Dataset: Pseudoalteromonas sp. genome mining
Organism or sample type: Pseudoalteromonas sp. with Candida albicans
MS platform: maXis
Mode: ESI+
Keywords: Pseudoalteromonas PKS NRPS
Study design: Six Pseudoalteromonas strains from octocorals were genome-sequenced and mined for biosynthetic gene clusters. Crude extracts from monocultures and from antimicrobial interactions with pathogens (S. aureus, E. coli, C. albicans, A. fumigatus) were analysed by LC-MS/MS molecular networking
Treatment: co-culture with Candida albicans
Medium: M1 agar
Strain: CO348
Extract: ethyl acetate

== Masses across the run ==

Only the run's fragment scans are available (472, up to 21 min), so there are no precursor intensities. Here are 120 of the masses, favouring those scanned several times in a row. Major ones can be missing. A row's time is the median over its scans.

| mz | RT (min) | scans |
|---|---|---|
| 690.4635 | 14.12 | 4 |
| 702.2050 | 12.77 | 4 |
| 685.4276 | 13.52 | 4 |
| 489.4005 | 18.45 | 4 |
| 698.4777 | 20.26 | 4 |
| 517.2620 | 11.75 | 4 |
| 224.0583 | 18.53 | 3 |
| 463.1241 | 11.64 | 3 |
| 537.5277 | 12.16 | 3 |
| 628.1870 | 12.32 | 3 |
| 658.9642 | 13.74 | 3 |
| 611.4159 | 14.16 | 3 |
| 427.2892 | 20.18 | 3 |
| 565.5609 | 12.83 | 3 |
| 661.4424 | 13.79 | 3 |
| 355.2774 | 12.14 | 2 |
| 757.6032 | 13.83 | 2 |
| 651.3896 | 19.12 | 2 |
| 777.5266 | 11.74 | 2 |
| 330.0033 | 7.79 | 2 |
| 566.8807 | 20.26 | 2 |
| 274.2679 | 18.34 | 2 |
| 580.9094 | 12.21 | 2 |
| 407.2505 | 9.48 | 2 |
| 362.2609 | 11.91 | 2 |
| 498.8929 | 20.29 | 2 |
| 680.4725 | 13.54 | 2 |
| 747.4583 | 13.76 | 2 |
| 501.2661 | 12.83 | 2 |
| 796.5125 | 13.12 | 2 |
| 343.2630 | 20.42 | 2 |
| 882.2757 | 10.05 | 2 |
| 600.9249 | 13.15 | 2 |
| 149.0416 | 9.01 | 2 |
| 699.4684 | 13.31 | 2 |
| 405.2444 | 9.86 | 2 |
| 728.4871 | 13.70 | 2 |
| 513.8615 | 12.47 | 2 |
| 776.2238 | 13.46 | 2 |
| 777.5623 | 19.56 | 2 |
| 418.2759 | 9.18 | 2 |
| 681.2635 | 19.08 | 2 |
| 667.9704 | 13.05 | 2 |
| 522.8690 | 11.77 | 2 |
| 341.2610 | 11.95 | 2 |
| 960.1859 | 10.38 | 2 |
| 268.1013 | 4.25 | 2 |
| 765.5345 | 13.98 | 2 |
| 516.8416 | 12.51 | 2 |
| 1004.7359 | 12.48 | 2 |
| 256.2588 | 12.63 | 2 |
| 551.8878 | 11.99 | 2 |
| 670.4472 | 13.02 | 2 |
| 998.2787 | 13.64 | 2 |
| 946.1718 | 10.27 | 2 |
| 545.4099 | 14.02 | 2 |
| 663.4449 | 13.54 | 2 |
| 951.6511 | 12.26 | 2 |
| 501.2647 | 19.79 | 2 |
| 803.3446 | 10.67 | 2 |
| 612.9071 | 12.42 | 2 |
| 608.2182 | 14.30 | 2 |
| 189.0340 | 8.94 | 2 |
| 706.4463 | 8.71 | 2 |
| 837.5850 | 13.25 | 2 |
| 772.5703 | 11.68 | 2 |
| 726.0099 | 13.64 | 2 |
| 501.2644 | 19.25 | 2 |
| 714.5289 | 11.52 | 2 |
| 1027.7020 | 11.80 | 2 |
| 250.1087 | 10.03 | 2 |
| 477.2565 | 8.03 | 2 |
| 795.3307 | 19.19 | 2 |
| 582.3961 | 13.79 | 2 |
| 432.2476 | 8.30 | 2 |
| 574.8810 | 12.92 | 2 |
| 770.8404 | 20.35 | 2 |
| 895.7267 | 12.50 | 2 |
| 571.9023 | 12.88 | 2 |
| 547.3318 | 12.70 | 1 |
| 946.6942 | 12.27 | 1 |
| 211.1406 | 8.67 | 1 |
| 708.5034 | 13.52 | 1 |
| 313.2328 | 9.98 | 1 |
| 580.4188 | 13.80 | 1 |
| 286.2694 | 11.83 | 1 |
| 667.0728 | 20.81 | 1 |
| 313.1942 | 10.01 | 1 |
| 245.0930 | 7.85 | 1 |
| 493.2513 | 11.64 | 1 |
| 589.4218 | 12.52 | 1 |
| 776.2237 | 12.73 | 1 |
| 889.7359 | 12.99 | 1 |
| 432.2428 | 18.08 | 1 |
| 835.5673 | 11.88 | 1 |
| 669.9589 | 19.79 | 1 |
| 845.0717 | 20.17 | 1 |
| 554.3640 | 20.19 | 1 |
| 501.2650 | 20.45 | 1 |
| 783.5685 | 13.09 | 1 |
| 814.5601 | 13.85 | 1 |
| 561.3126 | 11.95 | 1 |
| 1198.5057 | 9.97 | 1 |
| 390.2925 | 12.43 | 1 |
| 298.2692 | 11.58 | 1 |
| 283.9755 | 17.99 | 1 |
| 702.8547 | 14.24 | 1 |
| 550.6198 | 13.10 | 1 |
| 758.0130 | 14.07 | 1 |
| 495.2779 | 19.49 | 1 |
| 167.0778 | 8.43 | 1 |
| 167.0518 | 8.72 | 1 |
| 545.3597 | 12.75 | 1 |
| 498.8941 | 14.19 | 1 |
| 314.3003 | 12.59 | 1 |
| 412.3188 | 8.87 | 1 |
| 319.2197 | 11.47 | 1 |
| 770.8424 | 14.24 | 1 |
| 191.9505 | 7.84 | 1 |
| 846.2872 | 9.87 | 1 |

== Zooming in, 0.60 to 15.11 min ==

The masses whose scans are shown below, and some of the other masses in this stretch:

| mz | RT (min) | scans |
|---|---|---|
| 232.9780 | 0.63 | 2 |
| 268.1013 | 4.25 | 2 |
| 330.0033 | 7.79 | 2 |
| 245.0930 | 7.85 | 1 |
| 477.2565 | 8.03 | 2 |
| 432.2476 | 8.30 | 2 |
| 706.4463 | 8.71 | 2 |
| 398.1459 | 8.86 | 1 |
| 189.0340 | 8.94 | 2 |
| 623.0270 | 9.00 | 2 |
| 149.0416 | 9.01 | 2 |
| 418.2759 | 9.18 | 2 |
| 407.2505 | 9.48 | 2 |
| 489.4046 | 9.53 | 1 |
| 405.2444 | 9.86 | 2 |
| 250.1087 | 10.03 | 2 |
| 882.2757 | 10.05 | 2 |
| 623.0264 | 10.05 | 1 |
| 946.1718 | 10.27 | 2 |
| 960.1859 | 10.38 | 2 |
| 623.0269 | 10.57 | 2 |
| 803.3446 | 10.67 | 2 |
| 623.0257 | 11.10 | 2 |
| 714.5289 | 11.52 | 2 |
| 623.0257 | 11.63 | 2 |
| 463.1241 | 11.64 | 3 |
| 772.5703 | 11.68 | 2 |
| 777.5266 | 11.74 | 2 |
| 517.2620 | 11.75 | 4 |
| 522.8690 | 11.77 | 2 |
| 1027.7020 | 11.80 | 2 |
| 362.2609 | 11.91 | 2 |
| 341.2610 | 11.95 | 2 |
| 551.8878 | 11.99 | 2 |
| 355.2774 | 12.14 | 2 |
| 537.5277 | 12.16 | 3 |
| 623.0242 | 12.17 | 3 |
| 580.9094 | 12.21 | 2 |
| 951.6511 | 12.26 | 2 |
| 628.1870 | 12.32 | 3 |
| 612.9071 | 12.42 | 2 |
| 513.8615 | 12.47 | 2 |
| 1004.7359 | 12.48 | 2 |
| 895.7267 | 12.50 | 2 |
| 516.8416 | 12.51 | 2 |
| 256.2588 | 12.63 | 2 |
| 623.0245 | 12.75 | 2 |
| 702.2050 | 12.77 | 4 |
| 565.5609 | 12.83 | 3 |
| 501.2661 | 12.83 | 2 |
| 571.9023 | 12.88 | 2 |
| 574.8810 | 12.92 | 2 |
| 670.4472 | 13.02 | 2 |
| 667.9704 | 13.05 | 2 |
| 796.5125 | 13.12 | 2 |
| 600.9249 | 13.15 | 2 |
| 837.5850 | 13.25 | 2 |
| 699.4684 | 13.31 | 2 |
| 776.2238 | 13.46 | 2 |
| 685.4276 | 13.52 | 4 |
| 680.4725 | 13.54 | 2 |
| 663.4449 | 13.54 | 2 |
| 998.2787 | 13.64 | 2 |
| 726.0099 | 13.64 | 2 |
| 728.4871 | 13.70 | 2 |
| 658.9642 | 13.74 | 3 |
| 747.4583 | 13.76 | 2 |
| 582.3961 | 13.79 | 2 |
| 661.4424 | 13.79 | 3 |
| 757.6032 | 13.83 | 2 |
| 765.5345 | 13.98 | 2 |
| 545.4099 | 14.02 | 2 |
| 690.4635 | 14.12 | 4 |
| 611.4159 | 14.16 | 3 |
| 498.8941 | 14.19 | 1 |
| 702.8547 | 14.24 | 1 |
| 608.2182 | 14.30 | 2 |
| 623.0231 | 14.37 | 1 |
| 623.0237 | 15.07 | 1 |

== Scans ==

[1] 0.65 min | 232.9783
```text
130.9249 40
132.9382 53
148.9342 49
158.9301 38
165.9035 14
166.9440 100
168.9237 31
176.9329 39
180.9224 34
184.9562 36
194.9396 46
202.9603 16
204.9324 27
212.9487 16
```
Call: Likely inorganic or metal-containing ion. This scan alone may not settle the call.

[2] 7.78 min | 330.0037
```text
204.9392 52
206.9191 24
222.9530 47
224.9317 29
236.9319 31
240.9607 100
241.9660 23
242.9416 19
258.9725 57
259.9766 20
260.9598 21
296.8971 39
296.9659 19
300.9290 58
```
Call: Likely inorganic or metal-containing ion.

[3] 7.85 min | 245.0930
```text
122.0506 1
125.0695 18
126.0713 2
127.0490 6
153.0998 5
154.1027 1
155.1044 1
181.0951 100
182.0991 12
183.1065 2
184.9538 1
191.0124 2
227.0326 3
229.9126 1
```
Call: [M+H]+ of C10H16N2O3S; a weak lead is Cyclo(L-Pro-OMet), C[S+]([O-])CCC1NC(=O)C2CCCN2C1=O or something close to it.
Peaks: 181.0951 C9H13N2O2+ loss of CH4OS | 127.0490 C5H7N2O2+ | 125.0695 C6H9N2O+

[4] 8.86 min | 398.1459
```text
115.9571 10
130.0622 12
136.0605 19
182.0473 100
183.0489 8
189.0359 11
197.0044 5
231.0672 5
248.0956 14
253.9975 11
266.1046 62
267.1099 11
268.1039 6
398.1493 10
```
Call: Ion formula probably C16H24N5O5S+.
Peaks: 398.1493 precursor | 268.1039 C10H14N5O4+ | 253.9975 C7H4N5O4S+ | 189.0359 C11H9OS+ | 130.0622 C4H8N3O2+
Structure candidates for C16H23N5O5S [M+H]+, most likely first: 2-Methylthioribosyl-trans-zeatin, CSc1nc(NCC=C(C)CO)c2ncn(C3OC(CO)C(O)C3O)c2n1 39% | other 61%

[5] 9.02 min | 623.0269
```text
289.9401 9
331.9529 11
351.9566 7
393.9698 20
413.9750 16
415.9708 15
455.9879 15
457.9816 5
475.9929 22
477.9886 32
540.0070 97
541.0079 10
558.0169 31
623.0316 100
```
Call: Likely inorganic or metal-containing ion.

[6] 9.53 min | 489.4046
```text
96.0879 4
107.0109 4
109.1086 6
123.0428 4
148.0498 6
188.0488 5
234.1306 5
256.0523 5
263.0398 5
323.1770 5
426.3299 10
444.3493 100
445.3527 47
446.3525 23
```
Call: Ion formula probably C30H53N2O3+.
Peaks: 444.3493 C28H46NO3+ loss of C2H7N | 123.0428 C7H7O2+

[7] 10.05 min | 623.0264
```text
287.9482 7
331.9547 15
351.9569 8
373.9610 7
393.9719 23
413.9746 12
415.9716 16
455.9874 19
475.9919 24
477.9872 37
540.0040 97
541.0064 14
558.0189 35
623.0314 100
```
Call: Likely inorganic or metal-containing ion.

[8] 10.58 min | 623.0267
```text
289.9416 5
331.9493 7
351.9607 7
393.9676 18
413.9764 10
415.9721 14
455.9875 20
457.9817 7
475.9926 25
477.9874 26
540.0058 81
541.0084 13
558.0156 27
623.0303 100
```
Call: Likely inorganic or metal-containing ion.

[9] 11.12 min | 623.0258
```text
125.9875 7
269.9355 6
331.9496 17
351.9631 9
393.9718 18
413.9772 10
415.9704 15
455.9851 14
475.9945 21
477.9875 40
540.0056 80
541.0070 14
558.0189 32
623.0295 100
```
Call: Likely inorganic or metal-containing ion.

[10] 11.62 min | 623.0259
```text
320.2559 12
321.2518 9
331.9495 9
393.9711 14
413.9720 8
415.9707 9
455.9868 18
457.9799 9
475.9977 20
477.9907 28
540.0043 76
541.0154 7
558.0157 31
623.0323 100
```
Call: Likely inorganic or metal-containing ion.

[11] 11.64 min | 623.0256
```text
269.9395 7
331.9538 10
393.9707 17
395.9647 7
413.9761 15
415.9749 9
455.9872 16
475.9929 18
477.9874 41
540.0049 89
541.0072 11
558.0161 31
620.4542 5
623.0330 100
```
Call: Likely inorganic or metal-containing ion.

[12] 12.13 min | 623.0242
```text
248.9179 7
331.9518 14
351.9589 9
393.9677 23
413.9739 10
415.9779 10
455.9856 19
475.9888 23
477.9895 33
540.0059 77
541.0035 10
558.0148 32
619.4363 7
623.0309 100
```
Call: Likely inorganic or metal-containing ion.

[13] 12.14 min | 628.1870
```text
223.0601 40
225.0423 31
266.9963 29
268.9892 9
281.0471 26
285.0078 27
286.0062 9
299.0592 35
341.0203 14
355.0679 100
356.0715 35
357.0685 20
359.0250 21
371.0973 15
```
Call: Likely siloxane background ion.

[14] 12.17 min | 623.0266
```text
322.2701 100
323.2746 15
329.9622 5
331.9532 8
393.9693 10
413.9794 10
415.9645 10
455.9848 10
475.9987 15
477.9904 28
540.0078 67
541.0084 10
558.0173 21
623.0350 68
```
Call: Likely inorganic or metal-containing ion. This scan alone may not settle the call.

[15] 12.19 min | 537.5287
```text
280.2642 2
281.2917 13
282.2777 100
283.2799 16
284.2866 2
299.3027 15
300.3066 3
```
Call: [M+H]+ of C34H68N2O2; a weak lead is N-[2-(hexadecanoylamino)ethyl]hexadecanamide, CCCCCCCCCCCCCCCC(=O)NCCNC(=O)CCCCCCCCCCCCCCC or something close to it. Class: Fatty Acyls.
Peaks: 299.3027 C18H39N2O+ | 282.2777 C18H36NO+
Structure candidates for C34H68N2O2 [M+H]+, most likely first: N-[2-(hexadecanoylamino)ethyl]hexadecanamide, CCCCCCCCCCCCCCCC(=O)NCCNC(=O)CCCCCCCCCCCCCCC 47% | other 53%

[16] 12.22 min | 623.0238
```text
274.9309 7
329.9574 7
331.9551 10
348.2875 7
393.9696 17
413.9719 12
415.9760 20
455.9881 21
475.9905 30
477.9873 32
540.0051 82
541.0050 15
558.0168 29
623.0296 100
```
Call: Likely inorganic or metal-containing ion.

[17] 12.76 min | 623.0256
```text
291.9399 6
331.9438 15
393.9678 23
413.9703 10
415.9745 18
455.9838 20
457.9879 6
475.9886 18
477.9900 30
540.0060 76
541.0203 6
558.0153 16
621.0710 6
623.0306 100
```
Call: Likely inorganic or metal-containing ion.

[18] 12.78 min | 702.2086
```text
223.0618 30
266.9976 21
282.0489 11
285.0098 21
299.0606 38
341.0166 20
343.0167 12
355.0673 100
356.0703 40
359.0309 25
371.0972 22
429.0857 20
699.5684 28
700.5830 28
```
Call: Likely siloxane background ion.

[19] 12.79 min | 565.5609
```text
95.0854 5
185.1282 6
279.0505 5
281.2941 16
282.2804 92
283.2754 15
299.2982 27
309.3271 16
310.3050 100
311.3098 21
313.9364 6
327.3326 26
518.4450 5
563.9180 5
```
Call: Composition C36H73N2O2+; not identified further. Much of the strong signal is not assigned to this ion.

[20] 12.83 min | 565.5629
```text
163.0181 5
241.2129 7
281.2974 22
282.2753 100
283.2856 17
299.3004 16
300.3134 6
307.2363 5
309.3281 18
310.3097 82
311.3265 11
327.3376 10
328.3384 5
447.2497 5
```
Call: Composition C36H73N2O2+; not identified further.
Peaks: 327.3376 C20H43N2O+ | 310.3097 C20H40NO+ | 309.3281 C20H41N2+ | 281.2974 C18H37N2+

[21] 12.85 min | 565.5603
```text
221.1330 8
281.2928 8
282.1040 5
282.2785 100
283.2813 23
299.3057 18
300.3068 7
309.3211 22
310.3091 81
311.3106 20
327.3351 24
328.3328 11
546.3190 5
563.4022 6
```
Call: Likely N-[2-(hexadecanoylamino)ethyl]octadecanamide, CCCCCCCCCCCCCCCCCC(=O)NCCNC(=O)CCCCCCCCCCCCCCC or a close isomer (C36H72N2O2, [M+H]+).
Peaks: 327.3351 C20H43N2O+ | 310.3091 C20H40NO+ | 299.3057 C18H39N2O+ | 282.2785 C18H36NO+ | 281.2928 C18H37N2+

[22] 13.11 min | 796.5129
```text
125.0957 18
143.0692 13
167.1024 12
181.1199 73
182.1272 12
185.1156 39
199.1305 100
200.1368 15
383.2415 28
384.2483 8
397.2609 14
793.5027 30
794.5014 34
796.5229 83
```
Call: Ion C43H74NO12+, likely [M+NH4]+ of C43H70O12; structure open.
Peaks: 796.5229 precursor | 397.2609 C22H37O6+ | 199.1305 C11H19O3+ | 185.1156 C10H17O3+ | 143.0692 C7H11O3+ | 125.0957 C8H13O+

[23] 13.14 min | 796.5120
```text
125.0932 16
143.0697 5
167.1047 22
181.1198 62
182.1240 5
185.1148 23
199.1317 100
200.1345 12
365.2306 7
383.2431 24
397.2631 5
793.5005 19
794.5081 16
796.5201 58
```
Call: Ion formula probably C43H74NO12+.

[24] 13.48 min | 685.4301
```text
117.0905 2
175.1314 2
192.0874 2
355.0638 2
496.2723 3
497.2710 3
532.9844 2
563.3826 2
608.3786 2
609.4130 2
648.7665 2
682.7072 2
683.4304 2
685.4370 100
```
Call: Ion formula probably C42H63NaO4P+. This ion alone may not settle the call.

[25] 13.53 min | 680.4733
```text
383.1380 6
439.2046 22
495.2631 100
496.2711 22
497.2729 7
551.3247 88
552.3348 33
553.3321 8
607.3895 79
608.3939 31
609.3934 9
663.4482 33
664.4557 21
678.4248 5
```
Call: Ion formula probably C42H67NO4P+.
Peaks: 664.4557 C41H63NO4P+ loss of CH4 | 663.4482 C42H64O4P+ loss of NH3 | 607.3895 C38H56O4P+ loss of C4H11N | 551.3247 C34H48O4P+ | 495.2631 C30H40O4P+ | 439.2046 C26H32O4P+ | 383.1380 C22H24O4P+

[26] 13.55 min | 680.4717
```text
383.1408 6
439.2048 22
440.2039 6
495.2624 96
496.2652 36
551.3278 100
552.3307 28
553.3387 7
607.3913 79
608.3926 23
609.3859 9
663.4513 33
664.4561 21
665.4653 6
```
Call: Ion formula probably C42H67NO4P+.
Peaks: 664.4561 C41H63NO4P+ loss of CH4 | 663.4513 C42H64O4P+ loss of NH3 | 607.3913 C38H56O4P+ loss of C4H11N | 553.3387 C34H50O4P+ | 551.3278 C34H48O4P+ | 495.2624 C30H40O4P+ | 439.2048 C26H32O4P+ | 383.1408 C22H24O4P+

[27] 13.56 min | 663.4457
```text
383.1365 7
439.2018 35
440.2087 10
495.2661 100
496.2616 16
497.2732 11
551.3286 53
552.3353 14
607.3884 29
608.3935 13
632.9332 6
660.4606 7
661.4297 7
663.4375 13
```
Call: Likely Tris(2,4-di-tert-butylphenyl)phosphate, CC(C)(C)c1ccc(OP(=O)(Oc2ccc(C(C)(C)C)cc2C(C)(C)C)Oc2ccc(C(C)(C)C)cc2C(C)(C)C)c(C(C)(C)C)c1 (C42H63O4P, [M+H]+). Class: Organic phosphoric acids and derivatives.
Peaks: 607.3884 C38H56O4P+ loss of C4H8 | 551.3286 C34H48O4P+ | 495.2661 C30H40O4P+ | 439.2018 C26H32O4P+ | 383.1365 C22H24O4P+
Structure candidates for C42H63O4P [M+H]+, most likely first: Tris(2,4-di-tert-butylphenyl)phosphate, CC(C)(C)c1ccc(OP(=O)(Oc2ccc(C(C)(C)C)cc2C(C)(C)C)Oc2ccc(C(C)(C)C)cc2C(C)(C)C)c(C(C)(C)C)c1 81% | other 19%

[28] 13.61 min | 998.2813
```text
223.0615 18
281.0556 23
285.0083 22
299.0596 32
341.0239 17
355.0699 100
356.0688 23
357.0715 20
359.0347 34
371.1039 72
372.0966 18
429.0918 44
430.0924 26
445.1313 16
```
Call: Likely siloxane background ion.

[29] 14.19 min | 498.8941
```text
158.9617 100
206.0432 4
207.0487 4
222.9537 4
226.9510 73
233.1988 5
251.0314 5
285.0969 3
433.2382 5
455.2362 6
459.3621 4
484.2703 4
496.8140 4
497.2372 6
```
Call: Likely inorganic or metal-containing ion. This scan alone may not settle the call.

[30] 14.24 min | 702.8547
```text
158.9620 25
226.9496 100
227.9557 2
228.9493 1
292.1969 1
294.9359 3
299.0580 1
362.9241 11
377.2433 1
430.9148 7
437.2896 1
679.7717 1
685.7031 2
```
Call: Reads as salt cluster ion (C7H14O21P2Na9+). This scan alone may not settle the call.

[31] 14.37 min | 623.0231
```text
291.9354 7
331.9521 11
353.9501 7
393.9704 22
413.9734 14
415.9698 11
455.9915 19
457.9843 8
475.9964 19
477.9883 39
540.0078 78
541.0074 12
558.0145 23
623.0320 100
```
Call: Likely inorganic or metal-containing ion.

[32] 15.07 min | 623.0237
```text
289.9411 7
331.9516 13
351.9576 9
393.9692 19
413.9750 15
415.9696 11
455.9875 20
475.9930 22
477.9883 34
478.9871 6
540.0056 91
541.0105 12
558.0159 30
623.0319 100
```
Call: Likely inorganic or metal-containing ion.

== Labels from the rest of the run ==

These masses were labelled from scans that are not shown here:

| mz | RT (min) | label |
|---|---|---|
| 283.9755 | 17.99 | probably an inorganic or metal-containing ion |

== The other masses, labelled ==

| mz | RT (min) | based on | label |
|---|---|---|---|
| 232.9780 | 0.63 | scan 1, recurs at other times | probably an inorganic or metal-containing ion (perhaps background, or a peak's tail) |
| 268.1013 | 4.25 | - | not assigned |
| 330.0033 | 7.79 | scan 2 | probably an inorganic or metal-containing ion |
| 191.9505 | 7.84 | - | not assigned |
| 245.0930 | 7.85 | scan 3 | tentatively Cyclo(L-Pro-OMet) or an isomer, C10H16N2O3S [M+H]+ |
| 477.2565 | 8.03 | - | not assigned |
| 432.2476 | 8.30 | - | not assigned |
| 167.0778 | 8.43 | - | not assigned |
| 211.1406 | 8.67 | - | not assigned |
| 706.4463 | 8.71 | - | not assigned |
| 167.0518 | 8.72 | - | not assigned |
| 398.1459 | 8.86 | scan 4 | tentatively C16H24N5O5S+ |
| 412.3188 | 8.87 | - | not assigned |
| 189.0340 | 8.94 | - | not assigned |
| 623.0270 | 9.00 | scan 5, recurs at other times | probably an inorganic or metal-containing ion (perhaps background, or a peak's tail) |
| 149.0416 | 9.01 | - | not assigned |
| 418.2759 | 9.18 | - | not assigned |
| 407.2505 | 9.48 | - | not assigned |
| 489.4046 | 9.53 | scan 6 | tentatively C30H53N2O3+ |
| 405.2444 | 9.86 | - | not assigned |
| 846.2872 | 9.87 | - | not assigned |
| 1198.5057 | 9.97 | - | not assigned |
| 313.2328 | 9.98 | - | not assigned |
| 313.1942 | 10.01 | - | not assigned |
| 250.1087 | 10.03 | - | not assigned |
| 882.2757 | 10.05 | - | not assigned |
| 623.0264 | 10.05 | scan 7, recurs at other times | probably an inorganic or metal-containing ion (perhaps background, or a peak's tail) |
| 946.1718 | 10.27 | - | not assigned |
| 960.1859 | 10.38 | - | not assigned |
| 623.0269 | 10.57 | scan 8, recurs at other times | probably an inorganic or metal-containing ion (perhaps background, or a peak's tail) |
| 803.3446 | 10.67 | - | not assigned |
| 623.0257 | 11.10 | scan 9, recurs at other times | probably an inorganic or metal-containing ion (perhaps background, or a peak's tail) |
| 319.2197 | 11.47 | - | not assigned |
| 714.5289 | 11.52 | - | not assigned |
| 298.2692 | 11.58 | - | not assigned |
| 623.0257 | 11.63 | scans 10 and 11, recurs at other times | probably an inorganic or metal-containing ion (perhaps background, or a peak's tail) |
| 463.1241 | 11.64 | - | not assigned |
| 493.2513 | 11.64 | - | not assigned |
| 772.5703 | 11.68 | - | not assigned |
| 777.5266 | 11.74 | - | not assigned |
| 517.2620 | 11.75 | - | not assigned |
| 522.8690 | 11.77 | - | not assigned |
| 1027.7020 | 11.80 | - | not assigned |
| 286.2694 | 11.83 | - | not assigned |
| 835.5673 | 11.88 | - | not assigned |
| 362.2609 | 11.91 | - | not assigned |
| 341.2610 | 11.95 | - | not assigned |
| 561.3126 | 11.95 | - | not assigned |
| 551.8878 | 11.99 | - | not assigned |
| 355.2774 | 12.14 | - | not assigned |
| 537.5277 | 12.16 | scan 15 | tentatively N-[2-(hexadecanoylamino)ethyl]hexadecanamide or an isomer, C34H68N2O2 [M+H]+, usually a lab contaminant |
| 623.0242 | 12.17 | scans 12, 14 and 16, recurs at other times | probably an inorganic or metal-containing ion (perhaps background, or a peak's tail) |
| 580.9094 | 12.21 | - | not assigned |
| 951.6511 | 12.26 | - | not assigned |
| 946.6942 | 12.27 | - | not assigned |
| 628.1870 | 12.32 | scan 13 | probably a siloxane background ion |
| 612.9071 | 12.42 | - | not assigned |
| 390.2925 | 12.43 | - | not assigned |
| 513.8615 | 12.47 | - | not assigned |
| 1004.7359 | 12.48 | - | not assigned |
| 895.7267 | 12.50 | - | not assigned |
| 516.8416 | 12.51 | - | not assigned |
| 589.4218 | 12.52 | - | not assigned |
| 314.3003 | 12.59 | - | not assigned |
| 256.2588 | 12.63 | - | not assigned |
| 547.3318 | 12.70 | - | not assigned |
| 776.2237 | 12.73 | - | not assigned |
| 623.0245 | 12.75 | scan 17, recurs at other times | probably an inorganic or metal-containing ion (perhaps background, or a peak's tail) |
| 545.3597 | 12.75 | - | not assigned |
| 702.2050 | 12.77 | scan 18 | probably a siloxane background ion |
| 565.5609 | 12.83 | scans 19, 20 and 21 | likely N-[2-(hexadecanoylamino)ethyl]octadecanamide or an isomer, C36H72N2O2 [M+H]+, usually a lab contaminant |
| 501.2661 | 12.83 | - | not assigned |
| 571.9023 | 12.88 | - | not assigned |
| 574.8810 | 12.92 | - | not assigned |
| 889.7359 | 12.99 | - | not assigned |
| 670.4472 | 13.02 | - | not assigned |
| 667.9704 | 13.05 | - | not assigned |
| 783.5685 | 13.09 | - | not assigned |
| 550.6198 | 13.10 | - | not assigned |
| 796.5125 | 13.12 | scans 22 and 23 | probably C43H70O12 [M+NH4]+ |
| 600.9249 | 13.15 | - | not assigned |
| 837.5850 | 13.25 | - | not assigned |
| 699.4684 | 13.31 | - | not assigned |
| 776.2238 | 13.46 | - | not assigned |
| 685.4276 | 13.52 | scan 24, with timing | probably [M+Na]+ of the molecule that gives 663.4449 (likely Tris(2,4-di-tert-butylphenyl)phosphate), usually a lab contaminant |
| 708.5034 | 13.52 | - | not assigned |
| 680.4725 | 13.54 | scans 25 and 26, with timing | probably [M+NH4]+ of the molecule that gives 663.4449 (likely Tris(2,4-di-tert-butylphenyl)phosphate), usually a lab contaminant |
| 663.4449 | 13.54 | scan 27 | likely Tris(2,4-di-tert-butylphenyl)phosphate, C42H63O4P [M+H]+, usually a lab contaminant |
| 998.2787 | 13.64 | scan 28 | probably a siloxane background ion |
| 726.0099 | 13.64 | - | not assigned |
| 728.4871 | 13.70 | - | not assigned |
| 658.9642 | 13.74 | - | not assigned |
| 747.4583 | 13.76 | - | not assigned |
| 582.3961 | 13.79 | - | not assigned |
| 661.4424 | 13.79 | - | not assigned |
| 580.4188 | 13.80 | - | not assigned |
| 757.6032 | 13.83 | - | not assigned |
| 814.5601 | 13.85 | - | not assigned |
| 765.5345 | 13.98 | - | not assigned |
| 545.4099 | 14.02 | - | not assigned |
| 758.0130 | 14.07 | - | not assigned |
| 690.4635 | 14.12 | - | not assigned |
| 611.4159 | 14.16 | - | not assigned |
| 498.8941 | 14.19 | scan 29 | probably an inorganic or metal-containing ion |
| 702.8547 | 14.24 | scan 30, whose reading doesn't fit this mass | not assigned |
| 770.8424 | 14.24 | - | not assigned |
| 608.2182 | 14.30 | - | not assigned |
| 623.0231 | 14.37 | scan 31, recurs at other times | probably an inorganic or metal-containing ion (perhaps background, or a peak's tail) |
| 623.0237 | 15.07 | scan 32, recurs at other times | probably an inorganic or metal-containing ion (perhaps background, or a peak's tail) |
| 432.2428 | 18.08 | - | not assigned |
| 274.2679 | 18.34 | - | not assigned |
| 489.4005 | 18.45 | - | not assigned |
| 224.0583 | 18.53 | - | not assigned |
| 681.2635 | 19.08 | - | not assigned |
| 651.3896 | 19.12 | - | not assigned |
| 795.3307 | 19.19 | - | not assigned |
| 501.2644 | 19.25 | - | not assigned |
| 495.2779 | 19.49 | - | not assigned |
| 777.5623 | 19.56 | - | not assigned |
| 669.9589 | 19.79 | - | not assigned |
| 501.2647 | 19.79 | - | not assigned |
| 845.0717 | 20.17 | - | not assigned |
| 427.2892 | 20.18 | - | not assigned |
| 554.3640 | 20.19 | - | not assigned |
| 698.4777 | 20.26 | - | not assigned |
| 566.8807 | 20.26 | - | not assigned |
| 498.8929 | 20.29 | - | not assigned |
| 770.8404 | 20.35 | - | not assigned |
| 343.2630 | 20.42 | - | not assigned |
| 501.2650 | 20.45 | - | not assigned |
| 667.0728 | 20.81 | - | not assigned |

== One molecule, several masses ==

- At 13.54 min, 3 masses probably come from one molecule, likely Tris(2,4-di-tert-butylphenyl)phosphate (C42H63O4P), usually a lab contaminant: 663.4449 [M+H]+, 685.4276 [M+Na]+ and 680.4725 [M+NH4]+.